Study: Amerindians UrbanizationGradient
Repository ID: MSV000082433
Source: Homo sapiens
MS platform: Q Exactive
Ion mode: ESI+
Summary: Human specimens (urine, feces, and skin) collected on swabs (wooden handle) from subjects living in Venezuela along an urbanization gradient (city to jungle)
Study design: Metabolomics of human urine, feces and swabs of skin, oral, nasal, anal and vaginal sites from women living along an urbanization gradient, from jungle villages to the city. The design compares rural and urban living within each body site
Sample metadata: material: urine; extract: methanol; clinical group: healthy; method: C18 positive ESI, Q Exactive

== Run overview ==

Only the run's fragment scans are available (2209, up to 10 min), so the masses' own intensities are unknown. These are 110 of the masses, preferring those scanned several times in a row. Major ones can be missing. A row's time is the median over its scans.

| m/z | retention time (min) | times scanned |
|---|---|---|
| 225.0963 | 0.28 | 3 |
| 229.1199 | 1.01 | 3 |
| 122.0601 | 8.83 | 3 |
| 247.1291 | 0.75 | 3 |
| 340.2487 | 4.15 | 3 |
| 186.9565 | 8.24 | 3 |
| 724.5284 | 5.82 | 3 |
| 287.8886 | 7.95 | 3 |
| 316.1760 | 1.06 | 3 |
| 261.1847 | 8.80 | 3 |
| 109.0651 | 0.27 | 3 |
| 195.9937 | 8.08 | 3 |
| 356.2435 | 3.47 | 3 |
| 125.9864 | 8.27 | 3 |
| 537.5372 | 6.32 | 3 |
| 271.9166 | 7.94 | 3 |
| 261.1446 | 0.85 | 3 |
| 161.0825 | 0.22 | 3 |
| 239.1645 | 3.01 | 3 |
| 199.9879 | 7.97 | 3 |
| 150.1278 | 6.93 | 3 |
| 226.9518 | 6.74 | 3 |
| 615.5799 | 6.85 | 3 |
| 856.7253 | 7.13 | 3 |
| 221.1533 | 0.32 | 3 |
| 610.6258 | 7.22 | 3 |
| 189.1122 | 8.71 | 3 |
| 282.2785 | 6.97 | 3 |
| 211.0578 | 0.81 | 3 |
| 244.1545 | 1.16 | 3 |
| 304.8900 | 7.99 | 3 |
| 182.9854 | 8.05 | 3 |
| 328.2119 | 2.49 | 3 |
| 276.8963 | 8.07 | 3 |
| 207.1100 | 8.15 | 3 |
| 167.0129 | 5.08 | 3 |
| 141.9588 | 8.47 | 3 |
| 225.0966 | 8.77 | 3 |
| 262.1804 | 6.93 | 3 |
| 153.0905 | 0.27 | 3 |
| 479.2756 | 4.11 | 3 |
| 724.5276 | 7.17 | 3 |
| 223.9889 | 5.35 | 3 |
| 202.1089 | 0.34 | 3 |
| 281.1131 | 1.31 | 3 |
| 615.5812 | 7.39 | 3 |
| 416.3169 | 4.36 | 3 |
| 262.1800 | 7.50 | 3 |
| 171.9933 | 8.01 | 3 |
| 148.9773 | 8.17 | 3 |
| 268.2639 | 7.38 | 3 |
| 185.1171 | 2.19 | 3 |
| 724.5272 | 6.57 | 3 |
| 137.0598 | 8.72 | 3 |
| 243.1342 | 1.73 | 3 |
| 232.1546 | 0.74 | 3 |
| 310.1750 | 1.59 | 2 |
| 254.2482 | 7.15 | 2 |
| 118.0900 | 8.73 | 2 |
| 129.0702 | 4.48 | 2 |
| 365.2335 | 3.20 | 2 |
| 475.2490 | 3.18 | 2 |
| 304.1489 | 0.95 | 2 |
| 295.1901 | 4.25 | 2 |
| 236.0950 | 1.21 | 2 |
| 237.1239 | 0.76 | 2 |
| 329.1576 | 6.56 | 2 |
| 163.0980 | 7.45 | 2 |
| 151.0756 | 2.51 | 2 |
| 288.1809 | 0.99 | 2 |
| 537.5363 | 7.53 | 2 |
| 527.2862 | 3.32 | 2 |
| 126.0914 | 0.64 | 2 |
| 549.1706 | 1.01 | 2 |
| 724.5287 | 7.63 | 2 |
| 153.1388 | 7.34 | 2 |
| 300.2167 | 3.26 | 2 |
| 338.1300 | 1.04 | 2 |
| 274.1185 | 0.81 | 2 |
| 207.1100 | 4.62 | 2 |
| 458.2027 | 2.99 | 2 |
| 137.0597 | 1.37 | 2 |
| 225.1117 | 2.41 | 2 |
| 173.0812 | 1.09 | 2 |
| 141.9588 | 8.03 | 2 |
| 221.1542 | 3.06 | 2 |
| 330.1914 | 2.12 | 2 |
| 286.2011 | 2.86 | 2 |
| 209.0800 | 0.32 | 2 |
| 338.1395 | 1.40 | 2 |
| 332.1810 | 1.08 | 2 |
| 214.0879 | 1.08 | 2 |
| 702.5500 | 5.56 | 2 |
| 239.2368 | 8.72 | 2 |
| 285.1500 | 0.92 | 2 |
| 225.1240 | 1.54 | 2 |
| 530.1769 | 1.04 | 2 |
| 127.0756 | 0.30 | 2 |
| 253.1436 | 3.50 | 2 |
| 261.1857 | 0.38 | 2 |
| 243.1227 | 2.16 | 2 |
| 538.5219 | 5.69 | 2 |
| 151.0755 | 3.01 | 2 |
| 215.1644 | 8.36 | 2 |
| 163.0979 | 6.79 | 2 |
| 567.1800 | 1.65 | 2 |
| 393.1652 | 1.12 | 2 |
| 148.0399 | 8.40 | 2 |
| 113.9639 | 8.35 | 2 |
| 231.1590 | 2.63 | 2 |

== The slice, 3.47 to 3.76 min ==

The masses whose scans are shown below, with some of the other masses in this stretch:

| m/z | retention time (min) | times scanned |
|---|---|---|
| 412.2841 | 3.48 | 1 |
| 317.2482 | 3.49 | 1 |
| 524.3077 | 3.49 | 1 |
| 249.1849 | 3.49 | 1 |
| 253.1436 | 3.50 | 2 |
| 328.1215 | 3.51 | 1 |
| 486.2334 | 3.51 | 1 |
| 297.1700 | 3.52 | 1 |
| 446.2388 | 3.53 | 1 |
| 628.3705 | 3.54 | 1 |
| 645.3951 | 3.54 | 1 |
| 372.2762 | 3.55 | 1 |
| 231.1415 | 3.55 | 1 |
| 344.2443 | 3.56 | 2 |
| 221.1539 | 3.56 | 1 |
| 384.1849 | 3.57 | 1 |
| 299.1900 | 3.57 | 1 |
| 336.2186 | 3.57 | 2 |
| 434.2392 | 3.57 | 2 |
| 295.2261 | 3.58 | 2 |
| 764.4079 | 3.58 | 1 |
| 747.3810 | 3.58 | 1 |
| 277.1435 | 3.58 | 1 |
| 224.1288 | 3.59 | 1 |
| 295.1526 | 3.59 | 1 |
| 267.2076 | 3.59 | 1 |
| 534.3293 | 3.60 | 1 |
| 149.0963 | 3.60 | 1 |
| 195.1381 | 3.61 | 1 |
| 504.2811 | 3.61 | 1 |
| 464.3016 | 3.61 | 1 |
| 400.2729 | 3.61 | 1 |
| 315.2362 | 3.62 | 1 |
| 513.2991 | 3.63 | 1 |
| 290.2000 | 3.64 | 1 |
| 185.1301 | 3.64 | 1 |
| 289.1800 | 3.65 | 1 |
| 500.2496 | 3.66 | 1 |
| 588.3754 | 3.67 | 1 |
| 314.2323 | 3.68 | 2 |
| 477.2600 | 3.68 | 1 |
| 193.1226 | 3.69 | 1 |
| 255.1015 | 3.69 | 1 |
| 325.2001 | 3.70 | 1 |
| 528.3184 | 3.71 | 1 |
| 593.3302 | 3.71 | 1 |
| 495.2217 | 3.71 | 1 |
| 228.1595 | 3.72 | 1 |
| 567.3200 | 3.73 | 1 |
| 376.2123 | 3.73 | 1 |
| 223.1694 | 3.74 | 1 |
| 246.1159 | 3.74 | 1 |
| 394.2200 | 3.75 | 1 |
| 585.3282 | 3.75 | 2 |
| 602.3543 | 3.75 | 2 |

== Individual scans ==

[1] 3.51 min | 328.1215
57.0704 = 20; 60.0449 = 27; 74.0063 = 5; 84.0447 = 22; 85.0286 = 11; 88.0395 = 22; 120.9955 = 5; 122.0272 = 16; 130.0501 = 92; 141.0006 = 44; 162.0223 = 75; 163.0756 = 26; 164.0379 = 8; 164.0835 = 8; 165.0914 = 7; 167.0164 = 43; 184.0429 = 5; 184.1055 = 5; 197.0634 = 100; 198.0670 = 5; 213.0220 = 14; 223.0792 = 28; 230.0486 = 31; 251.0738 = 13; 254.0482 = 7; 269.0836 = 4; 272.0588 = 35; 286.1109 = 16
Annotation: Likely formula C15H21NO5S ([M+H]+, ion C15H22NO5S+). (p = 0.99).
Structure candidates for C15H21NO5S [M+H]+, most likely first: CC(=O)NC(CSc1cc(O)c(C(C)(C)C)cc1O)C(=O)O (in silico): 9% | CC(=O)NC(CSc1c(O)ccc(O)c1C(C)(C)C)C(=O)O (in silico): 3% | not listed: 88%

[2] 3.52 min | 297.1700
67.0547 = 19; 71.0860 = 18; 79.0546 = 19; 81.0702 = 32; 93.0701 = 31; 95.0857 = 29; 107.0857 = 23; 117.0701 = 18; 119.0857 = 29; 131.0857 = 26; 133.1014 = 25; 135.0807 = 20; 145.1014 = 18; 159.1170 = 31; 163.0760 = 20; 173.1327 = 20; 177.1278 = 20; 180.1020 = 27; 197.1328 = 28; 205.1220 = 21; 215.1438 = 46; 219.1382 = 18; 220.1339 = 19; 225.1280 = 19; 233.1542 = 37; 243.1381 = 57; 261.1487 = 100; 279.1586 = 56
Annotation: Composition C16H25O5+; not identified further. (p = 0.93)

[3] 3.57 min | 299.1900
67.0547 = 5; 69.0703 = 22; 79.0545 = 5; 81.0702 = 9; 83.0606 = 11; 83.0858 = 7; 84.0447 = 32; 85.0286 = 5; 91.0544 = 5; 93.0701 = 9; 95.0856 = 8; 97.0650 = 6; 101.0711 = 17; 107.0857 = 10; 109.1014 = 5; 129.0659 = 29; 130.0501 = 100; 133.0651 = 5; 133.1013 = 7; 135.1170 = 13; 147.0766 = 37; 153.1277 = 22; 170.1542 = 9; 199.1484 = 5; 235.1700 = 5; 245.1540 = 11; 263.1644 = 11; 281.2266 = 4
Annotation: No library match. No confident formula. Low-mass fragments fit 153.1277 C10H17O+, 135.1170 C10H15+, 101.0711 C4H9N2O+, 84.0447 C4H6NO+, 69.0703 C5H9+. Often a marker: 84.0447 (glutamate or glutamine fragment); isomers are possible.

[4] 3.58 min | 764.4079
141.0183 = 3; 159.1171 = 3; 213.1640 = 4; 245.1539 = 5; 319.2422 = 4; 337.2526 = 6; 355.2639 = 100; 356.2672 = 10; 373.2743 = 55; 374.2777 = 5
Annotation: Fragment formulas: 373.2743 C24H37O3+, 355.2639 C24H35O2+, 337.2526 C24H33O+, 245.1539 C16H21O2+. Likely formula C36H58O16 ([M+NH4]+, ion C36H62NO16+). (p = 0.97).
Structure candidates for C36H58O16 [M+NH4]+, most likely first: CC(CCC(=O)O)C1CCC2C3C(O)CC4CC(OC5OC(C(=O)O)C(O)C(OC6OC(CO)C(O)C(O)C6O)C5O)CCC4(C)C3CC(O)C12C (in silico): 6% | CC(CCC(=O)O)C1CCC2C3C(O)CC4CC(OC5OC(C(=O)O)C(OC6OC(CO)C(O)C(O)C6O)C(O)C5O)CCC4(C)C3CC(O)C12C (in silico): 5% | not listed: 89%

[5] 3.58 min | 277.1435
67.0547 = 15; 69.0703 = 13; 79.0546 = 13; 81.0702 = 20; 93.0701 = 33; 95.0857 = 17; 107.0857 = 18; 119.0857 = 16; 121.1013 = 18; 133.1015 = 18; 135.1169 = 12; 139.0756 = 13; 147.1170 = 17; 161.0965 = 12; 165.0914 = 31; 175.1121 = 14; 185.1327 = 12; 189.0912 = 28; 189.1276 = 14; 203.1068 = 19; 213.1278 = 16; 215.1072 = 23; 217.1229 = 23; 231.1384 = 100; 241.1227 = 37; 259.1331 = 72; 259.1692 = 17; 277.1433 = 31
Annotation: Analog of 7alpha-Hydroxydehydrocostus lactone (C=C1CCC2(O)C(=C)C(=O)OC2C2C(=C)CCC12); mass difference +30.0106, +CH2O. Formula C16H20O4, [M+H]+. The link is tentative.

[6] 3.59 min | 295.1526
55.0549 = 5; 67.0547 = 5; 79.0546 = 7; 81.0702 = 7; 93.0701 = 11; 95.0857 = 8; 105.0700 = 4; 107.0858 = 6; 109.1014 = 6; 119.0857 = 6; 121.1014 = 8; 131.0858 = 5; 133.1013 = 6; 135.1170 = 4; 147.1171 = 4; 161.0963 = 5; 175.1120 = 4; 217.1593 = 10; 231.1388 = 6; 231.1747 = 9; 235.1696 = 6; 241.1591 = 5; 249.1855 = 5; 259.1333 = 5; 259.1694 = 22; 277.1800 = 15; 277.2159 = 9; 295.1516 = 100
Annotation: Likely formula C14H24O5 ([M+Na]+, ion C14H24NaO5+). Another ion of the same compound would help confirm this. (p = 0.82)

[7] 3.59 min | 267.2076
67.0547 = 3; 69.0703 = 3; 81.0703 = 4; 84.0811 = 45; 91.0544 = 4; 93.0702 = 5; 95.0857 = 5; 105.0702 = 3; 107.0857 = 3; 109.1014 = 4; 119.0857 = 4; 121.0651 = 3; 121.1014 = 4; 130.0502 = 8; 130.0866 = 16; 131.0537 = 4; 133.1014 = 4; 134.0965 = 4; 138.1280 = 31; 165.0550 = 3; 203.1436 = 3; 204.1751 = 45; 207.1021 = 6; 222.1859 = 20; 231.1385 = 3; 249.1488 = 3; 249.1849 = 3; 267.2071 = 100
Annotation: [M+H]+ of C15H26N2O2; best candidate, uncertain: 2-amino-6-(2-pentylpyrrol-1-yl)hexanoic acid, CCCCCc1cccn1CCCCC(N)C(=O)O. (p = 0.59).
Structure candidates for C15H26N2O2 [M+H]+, most likely first: 2-amino-6-(2-pentylpyrrol-1-yl)hexanoic acid, CCCCCc1cccn1CCCCC(N)C(=O)O: 59% | CCCC=CCC=CC=NCCCCC(N)C(=O)O (in silico): 3% | not listed: 38%

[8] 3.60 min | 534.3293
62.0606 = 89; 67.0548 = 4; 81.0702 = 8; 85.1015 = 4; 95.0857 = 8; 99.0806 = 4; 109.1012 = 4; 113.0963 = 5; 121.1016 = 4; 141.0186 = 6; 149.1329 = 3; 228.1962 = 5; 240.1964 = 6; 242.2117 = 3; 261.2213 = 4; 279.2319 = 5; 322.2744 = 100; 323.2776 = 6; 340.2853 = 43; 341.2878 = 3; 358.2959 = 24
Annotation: Fragments: 322.2744 C20H36NO2+, 62.0606 C2H8NO+. Likely formula C26H47NO10 ([M+H]+, ion C26H48NO10+). (p = 0.79)

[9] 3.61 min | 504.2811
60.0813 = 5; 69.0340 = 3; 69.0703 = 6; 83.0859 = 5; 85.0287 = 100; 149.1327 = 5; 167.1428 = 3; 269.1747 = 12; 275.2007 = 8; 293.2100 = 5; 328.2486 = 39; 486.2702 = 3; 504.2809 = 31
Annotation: Ion formula probably C24H42NO10+. This scan alone may not settle the call. (p = 0.79)

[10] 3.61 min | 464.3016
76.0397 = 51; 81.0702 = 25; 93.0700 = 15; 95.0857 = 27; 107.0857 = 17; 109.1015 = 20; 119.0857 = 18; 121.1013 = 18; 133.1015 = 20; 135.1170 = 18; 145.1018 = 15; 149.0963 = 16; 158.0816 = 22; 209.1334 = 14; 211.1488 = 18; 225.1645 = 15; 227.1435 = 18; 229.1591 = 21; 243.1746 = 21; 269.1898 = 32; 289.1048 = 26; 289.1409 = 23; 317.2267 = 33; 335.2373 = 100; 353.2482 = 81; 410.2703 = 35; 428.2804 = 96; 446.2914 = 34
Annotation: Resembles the [M+H-H2O]+ spectrum of glycocholic acid (CC(CCC(=O)NCC(=O)O)C1CCC2C3C(O)CC4CC(O)CCC4(C)C3CC(O)C12C, m/z 448.3057); the precursor differs by +O. Ion formula C26H42NO6+. Treat the relationship as a lead only.

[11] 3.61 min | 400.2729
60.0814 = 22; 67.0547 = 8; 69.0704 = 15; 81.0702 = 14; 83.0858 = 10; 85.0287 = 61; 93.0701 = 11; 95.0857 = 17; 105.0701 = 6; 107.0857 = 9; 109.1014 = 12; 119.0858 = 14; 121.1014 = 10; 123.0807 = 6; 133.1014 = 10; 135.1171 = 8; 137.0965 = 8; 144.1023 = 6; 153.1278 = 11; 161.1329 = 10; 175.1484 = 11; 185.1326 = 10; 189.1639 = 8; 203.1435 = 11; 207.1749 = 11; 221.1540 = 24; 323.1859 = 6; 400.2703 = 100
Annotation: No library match. No confident formula. Low-mass fragments fit 119.0858 C9H11+, 95.0857 C7H11+, 85.0287 C4H5O2+, 69.0704 C5H9+, 60.0814 C3H10N+. Often a marker: 85.0287 (the acylcarnitine marker); isomers are possible.

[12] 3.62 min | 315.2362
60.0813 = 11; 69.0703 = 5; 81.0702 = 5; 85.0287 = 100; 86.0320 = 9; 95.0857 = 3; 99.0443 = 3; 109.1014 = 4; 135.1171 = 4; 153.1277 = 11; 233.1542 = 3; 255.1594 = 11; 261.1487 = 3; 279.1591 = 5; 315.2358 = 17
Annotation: Ion formula probably C17H32NO4+. What was isolated is the M+1 isotope of that ion. (p = 0.73)

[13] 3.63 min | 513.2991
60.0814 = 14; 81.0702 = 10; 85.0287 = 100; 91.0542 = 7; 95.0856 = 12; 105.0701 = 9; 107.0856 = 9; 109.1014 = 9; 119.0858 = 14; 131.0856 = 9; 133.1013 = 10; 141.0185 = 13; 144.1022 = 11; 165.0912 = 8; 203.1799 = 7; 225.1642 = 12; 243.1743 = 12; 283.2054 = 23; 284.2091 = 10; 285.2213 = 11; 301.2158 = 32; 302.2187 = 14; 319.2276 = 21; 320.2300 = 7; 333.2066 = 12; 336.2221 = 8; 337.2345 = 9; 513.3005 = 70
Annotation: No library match. Tentative formulas, best first: C26H45N2O6S+ 0.42. Low-mass fragments fit 144.1022 C7H14NO2+, 119.0858 C9H11+, 95.0856 C7H11+, 85.0287 C4H5O2+, 60.0814 C3H10N+. Often a marker: 85.0287 (the acylcarnitine marker); isomers are possible.

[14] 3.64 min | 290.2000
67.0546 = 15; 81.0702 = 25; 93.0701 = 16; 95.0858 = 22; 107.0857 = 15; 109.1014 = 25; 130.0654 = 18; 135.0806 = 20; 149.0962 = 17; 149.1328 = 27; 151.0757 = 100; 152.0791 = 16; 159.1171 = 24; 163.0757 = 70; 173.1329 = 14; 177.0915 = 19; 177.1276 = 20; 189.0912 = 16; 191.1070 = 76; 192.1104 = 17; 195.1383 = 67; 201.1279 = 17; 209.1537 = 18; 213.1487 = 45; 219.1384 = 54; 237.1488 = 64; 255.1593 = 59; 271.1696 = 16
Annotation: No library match. No confident formula. Low-mass fragments fit 109.1014 C8H13+, 95.0858 C7H11+, 81.0702 C6H9+, 67.0546 C5H7+.

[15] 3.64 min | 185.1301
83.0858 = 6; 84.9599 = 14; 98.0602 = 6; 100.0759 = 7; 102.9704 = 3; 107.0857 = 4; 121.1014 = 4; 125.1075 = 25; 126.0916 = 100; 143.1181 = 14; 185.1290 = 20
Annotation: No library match. No confident formula. Low-mass fragments fit 143.1181 C7H15N2O+, 126.0916 C7H12NO+, 125.1075 C7H13N2+, 100.0759 C5H10NO+, 98.0602 C5H8NO+.

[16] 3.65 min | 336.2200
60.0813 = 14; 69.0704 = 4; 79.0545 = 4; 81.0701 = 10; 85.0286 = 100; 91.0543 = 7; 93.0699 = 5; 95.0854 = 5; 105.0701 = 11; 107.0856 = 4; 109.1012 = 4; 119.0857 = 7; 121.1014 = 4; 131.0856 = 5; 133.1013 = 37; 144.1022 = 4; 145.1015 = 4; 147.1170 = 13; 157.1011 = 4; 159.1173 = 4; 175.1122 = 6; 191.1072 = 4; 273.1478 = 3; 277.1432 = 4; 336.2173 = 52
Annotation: Likely formula C19H29NO4 ([M+H]+, ion C19H30NO4+). (p = 0.72)

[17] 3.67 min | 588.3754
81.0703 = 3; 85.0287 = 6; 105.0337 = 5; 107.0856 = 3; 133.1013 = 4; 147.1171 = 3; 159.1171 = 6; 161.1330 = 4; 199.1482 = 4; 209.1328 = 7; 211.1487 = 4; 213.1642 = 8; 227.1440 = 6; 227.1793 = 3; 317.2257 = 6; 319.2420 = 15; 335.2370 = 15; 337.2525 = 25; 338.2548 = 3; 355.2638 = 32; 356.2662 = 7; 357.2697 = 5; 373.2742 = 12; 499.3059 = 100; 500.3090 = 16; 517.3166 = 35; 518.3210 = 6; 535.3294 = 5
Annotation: [M+NH4]+ of C30H50O10; best candidate, uncertain: CC(CCC(=O)OCC(=O)C(O)C(O)C(O)CO)C1CCC2C3C(O)CC4CC(O)CCC4(C)C3CC(O)C12C. (p = 0.53).
Structure candidates for C30H50O10 [M+NH4]+, most likely first: CC(CCC(=O)OCC(=O)C(O)C(O)C(O)CO)C1CCC2C3C(O)CC4CC(O)CCC4(C)C3CC(O)C12C: 53% | beta-galactosyl-cholate, CC(CCC(=O)OC1OC(CO)C(O)C(O)C1O)C1CCC2C3C(O)CC4CC(O)CCC4(C)C3CC(O)C12C: 4% | not listed: 43%

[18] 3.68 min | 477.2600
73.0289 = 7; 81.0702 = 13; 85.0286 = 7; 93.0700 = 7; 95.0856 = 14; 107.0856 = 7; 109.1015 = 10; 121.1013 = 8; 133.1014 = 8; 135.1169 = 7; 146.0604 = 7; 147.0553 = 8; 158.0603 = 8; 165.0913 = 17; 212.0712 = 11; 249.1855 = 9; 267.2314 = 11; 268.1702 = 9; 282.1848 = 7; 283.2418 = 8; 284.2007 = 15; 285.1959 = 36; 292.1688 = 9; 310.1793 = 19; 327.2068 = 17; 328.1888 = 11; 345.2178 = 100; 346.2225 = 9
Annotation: Likely formula C25H36N2O7 ([M+H]+, ion C25H37N2O7+). This scan alone may not settle the call. (p = 0.80)

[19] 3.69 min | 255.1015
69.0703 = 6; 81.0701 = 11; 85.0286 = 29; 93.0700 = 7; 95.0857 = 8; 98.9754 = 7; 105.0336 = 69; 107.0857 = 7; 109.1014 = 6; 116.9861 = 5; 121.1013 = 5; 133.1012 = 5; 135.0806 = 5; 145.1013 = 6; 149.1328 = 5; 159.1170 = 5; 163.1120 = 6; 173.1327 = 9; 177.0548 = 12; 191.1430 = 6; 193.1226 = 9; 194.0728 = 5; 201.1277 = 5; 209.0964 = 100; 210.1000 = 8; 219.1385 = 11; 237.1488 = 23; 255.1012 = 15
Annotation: [M+H]+ of C16H14O3; best candidate, uncertain: Ketoprofen, CC(C(=O)O)c1cccc(C(=O)c2ccccc2)c1. (p = 0.69).
Structure candidates for C16H14O3 [M+H]+, most likely first: Ketoprofen, CC(C(=O)O)c1cccc(C(=O)c2ccccc2)c1: 69% | not listed: 31%

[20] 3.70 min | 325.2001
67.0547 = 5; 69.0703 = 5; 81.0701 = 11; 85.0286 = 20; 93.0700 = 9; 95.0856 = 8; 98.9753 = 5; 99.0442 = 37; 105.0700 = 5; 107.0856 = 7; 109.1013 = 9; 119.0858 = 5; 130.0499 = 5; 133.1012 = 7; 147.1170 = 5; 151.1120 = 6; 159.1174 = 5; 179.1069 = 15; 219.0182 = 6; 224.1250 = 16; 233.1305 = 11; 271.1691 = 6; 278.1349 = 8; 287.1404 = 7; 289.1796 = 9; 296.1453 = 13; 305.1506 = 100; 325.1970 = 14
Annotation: Ion formula probably C18H29O5+. This scan alone may not settle the call. Much of the strong signal is not assigned to this ion.

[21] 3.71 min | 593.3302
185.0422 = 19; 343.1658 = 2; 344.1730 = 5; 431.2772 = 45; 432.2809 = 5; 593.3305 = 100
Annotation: Comes out with scan 17, and the two masses fit one molecule, C30H50O10, as [M+NH4]+ there and [M+Na]+ here. The ion is then C30H50NaO10+.
Structure candidates for C30H50O10 [M+Na]+, most likely first: beta-galactosyl-cholate, CC(CCC(=O)OC1OC(CO)C(O)C(O)C1O)C1CCC2C3C(O)CC4CC(O)CCC4(C)C3CC(O)C12C: 18% | not listed: 82%

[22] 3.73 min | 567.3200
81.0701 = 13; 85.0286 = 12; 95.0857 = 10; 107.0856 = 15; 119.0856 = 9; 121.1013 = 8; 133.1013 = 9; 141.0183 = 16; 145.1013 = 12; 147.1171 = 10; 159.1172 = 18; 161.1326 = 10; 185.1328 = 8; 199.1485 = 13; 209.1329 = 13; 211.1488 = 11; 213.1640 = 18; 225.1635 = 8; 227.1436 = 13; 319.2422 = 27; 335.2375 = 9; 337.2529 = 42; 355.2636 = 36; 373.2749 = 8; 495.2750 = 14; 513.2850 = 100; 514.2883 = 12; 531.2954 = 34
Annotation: Likely formula C30H46O10 ([M+H]+, ion C30H47O10+). (p = 0.71)

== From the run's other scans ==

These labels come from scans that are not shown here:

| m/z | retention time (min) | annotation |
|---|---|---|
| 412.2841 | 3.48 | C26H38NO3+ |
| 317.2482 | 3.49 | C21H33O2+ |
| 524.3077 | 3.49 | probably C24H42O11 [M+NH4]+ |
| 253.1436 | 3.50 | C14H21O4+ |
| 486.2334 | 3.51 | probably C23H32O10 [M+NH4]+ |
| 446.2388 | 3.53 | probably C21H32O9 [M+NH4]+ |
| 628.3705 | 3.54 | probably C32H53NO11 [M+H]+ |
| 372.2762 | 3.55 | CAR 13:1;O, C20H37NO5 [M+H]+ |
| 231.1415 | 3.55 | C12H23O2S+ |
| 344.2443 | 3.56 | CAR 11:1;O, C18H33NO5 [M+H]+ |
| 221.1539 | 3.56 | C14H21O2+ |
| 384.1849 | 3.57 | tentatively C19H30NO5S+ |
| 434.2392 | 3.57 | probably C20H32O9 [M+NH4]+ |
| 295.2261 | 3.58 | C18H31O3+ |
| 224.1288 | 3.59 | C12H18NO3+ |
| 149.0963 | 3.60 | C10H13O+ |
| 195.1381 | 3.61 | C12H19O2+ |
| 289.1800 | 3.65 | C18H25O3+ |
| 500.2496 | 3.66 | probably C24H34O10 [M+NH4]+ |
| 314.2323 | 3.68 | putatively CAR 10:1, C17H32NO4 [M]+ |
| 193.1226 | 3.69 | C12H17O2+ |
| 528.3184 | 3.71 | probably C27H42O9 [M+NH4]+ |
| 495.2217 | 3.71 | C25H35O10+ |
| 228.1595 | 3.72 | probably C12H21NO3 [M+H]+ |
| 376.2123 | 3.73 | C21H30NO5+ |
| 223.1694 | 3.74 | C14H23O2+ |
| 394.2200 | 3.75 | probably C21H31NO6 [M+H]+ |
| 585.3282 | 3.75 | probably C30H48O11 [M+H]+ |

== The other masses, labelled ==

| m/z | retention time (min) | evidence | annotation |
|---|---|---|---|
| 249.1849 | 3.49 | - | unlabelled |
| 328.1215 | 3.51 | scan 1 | probably C15H21NO5S [M+H]+ |
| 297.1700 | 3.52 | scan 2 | C16H25O5+ |
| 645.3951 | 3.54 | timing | probably [M+NH4]+ of the molecule that gives 628.3705 (C32H53NO11) |
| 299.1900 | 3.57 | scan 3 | unlabelled |
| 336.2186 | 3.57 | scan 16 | probably C19H29NO4 [M+H]+ |
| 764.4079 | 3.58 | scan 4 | probably C36H58O16 [M+NH4]+ |
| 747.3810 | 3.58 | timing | probably [M+H]+ of the molecule that gives 764.4079 (C36H58O16) |
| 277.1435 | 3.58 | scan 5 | probably C16H20O4 [M+H]+ |
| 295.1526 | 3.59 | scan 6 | probably C14H24O5 [M+Na]+ |
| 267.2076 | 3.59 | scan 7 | tentatively 2-amino-6-(2-pentylpyrrol-1-yl)hexanoic acid, C15H26N2O2 [M+H]+ |
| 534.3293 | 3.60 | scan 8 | probably C26H47NO10 [M+H]+ |
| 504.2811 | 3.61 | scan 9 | tentatively C24H42NO10+ |
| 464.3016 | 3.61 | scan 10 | C26H42NO6+ |
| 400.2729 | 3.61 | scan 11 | unlabelled |
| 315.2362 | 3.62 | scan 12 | perhaps an isotope peak of C17H32NO4+ |
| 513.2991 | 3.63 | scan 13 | unlabelled |
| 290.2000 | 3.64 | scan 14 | unlabelled |
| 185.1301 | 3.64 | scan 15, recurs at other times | unlabelled (perhaps background, or a peak's tail) |
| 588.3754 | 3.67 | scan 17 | tentatively CC(CCC(=O)OCC(=O)C(O)C(O)C(O)CO)C1CCC2C3C(O)CC4CC(O)CCC4(C)C3CC(O)C12C, C30H50O10 [M+NH4]+ |
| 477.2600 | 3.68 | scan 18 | probably C25H36N2O7 [M+H]+ |
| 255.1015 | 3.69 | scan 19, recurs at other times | tentatively Ketoprofen, C16H14O3 [M+H]+ (perhaps background, or a peak's tail) |
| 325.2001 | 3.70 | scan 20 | tentatively C18H29O5+ (the spectrum may be mixed) |
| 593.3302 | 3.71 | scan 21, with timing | probably [M+Na]+ of the molecule that gives 588.3754 (C30H50O10) |
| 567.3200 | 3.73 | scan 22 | probably C30H46O10 [M+H]+ |
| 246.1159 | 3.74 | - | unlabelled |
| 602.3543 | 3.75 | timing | probably [M+NH4]+ of the molecule that gives 585.3282 (C30H48O11) |

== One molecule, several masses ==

- At 3.54 min, 2 masses probably come from one molecule, C32H53NO11: 628.3705 [M+H]+ and 645.3951 [M+NH4]+.
- At 3.58 min, 2 masses probably come from one molecule, C36H58O16: 764.4079 [M+NH4]+ and 747.3810 [M+H]+.
- At 3.67 min, 2 masses probably come from one molecule, tentatively CC(CCC(=O)OCC(=O)C(O)C(O)C(O)CO)C1CCC2C3C(O)CC4CC(O)CCC4(C)C3CC(O)C12C (C30H50O10): 588.3754 [M+NH4]+ and 593.3302 [M+Na]+.
- At 3.75 min, 2 masses probably come from one molecule, C30H48O11: 585.3282 [M+H]+ and 602.3543 [M+NH4]+.